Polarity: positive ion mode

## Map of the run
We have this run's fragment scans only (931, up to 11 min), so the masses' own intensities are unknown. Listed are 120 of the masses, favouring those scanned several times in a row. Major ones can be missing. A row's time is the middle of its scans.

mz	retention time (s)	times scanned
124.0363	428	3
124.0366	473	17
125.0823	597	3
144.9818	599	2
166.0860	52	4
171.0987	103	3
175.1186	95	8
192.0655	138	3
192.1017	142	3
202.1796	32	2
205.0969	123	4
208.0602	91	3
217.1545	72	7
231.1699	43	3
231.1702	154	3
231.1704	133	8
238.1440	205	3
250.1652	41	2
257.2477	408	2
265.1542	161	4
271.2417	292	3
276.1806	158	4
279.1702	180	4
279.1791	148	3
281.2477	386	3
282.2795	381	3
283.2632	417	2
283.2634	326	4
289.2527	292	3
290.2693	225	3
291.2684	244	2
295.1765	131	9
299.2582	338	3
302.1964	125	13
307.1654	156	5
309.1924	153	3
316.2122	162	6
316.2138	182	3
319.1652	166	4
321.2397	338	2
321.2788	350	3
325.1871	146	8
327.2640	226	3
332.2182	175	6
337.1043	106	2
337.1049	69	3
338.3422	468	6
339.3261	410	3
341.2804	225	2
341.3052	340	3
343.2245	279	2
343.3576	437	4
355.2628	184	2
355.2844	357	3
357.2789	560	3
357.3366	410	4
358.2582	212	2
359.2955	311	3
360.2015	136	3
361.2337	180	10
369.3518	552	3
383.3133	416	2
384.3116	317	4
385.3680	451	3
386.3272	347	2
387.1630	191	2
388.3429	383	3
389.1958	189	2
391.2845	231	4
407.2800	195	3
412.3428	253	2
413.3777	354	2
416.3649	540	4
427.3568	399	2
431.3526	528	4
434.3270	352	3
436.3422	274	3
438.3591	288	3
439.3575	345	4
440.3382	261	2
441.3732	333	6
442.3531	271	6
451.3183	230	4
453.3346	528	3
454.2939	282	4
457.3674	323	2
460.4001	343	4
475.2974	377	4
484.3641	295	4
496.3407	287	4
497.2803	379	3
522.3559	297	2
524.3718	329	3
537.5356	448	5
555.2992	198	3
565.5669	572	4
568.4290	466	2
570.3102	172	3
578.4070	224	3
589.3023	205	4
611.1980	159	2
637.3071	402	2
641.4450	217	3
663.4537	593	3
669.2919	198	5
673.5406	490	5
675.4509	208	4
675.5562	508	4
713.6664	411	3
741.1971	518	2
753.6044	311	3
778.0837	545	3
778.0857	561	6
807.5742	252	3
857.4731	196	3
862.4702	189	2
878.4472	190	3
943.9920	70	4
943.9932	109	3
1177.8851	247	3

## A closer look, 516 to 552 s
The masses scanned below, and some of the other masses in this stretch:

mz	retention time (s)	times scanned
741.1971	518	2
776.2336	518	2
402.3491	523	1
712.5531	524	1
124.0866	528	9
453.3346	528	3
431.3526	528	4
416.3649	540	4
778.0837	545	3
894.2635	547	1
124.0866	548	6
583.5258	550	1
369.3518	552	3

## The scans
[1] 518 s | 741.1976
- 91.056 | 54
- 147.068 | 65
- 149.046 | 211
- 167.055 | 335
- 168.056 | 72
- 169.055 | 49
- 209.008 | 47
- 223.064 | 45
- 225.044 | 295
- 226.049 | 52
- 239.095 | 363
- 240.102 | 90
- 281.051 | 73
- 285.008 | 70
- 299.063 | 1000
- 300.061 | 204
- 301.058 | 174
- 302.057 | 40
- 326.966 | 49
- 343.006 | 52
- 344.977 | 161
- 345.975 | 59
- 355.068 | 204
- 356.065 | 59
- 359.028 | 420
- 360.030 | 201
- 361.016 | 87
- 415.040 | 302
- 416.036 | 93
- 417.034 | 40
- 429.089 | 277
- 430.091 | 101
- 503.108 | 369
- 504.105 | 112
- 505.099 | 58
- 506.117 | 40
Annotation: Reads as siloxane background ion. (p = 0.95)

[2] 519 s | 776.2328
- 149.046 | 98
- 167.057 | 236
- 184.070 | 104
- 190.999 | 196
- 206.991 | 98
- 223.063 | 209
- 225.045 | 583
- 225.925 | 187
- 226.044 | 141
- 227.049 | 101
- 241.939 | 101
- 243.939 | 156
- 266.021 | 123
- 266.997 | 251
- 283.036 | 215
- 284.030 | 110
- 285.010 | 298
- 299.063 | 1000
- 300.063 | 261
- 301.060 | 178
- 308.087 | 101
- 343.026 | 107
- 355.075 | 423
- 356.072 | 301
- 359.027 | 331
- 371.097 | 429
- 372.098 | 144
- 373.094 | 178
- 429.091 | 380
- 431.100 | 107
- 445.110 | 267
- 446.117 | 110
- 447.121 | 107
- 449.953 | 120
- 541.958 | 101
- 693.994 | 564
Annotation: Reads as siloxane background ion. (p = 0.95)

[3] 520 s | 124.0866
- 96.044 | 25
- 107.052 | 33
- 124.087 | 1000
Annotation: The ion is C6H10N3+. This scan alone may not settle the call.

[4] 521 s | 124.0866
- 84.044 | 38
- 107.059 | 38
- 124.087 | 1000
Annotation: The ion is C6H10N3+. This scan alone may not settle the call.

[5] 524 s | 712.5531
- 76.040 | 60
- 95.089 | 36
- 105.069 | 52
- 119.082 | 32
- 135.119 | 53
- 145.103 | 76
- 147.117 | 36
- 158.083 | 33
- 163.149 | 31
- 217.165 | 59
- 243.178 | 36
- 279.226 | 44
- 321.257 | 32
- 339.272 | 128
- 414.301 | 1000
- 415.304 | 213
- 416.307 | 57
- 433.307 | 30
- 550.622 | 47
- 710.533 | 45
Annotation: Tentative composition C44H74NO6+. This scan alone may not settle the call. (p = 0.78).
Peaks:
- 105.069 C8H9+
- 414.301 C26H40NO3+

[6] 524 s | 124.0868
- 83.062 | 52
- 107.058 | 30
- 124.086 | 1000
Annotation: The ion is C6H10N3+. This scan alone may not settle the call.

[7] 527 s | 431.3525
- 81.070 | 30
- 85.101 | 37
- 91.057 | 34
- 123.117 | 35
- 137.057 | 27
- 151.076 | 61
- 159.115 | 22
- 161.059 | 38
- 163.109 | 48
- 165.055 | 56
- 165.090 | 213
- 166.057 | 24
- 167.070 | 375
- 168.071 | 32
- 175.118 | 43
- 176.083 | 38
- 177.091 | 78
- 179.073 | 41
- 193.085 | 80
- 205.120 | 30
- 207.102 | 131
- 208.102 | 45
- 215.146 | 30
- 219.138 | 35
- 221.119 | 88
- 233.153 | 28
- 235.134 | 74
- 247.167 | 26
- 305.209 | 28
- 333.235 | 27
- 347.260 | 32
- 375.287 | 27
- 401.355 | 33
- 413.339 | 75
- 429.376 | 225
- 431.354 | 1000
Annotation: By mass alone: 85.101 C6H13+, 81.070 C6H9+.

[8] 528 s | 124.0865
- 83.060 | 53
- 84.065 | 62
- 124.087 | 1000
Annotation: The ion is C6H10N3+. This scan alone may not settle the call.

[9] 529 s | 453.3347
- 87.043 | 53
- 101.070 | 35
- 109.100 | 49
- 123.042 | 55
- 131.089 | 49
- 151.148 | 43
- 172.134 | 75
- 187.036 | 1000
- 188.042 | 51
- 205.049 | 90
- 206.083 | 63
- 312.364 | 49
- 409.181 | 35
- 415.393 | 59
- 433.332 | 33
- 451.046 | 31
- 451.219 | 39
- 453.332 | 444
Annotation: Tentative composition C28H46NaO3+. This ion alone may not settle the call. (p = 0.86).
Peaks:
- 87.043 C4H7O2+
- 109.100 C8H13+
- 123.042 C5H8NaO2+
- 151.148 C11H19+
- 187.036 C9H8NaO3+
- 453.332 precursor

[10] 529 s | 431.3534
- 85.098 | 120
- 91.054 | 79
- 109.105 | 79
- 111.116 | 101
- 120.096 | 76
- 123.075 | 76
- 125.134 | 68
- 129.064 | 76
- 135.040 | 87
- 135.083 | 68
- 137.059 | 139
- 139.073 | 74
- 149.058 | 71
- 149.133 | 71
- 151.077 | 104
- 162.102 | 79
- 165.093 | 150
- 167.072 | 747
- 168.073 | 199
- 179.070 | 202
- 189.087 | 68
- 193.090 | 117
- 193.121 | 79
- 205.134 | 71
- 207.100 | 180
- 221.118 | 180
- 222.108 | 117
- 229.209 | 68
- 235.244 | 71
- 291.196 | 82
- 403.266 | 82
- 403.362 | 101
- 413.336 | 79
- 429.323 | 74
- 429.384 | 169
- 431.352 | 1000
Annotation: The ion is C28H47O3+. This scan alone may not settle the call.

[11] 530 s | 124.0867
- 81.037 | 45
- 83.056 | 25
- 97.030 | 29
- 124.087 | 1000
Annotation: Tentative composition C6H10N3+.

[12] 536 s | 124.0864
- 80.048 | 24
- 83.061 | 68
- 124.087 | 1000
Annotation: Tentative composition C6H10N3+. This scan alone may not settle the call.

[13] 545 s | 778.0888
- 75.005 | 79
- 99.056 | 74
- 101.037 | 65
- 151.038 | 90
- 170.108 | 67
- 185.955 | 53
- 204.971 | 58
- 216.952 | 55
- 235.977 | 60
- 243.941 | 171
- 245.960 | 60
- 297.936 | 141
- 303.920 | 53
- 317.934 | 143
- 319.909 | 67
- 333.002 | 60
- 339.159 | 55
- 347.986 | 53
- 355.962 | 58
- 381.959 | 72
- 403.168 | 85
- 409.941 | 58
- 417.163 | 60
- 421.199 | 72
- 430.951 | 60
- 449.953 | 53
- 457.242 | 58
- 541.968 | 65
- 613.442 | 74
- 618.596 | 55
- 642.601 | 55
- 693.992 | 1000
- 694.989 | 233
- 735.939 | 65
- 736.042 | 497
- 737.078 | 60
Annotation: Mass differences fit C3H6 to 736.042. By mass alone: 99.056 C4H7N2O+.

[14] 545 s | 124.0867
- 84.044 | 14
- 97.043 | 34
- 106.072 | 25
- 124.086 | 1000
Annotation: Tentative composition C6H10N3+.

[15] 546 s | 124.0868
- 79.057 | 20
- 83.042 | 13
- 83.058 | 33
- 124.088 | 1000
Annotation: Tentative composition C6H10N3+.

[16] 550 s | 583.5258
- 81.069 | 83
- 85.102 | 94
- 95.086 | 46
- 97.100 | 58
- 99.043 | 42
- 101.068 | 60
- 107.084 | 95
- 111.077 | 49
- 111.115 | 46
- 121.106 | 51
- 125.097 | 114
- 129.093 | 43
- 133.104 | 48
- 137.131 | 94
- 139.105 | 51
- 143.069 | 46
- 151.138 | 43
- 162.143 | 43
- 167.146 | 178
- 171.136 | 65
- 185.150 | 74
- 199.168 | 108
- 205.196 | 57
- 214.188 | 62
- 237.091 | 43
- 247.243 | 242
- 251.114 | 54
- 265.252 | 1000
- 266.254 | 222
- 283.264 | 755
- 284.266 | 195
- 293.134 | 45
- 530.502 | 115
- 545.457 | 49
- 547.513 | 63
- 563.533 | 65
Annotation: By mass alone: 97.100 C7H13+, 85.102 C6H13+, 81.069 C6H9+.

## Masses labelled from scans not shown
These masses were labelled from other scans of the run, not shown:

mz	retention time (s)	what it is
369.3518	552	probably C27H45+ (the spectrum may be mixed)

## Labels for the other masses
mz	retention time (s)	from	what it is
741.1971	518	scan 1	probably a siloxane background ion
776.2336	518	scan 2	probably a siloxane background ion
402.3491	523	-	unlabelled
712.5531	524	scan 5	tentatively C44H74NO6+
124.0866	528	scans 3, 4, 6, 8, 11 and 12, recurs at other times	probably C6H10N3+ (perhaps background, or a peak's tail)
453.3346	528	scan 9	tentatively C28H46NaO3+
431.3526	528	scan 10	probably C28H47O3+
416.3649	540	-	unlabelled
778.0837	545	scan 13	unlabelled
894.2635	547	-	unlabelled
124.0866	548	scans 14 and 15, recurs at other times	tentatively C6H10N3+ (perhaps background, or a peak's tail)
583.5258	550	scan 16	unlabelled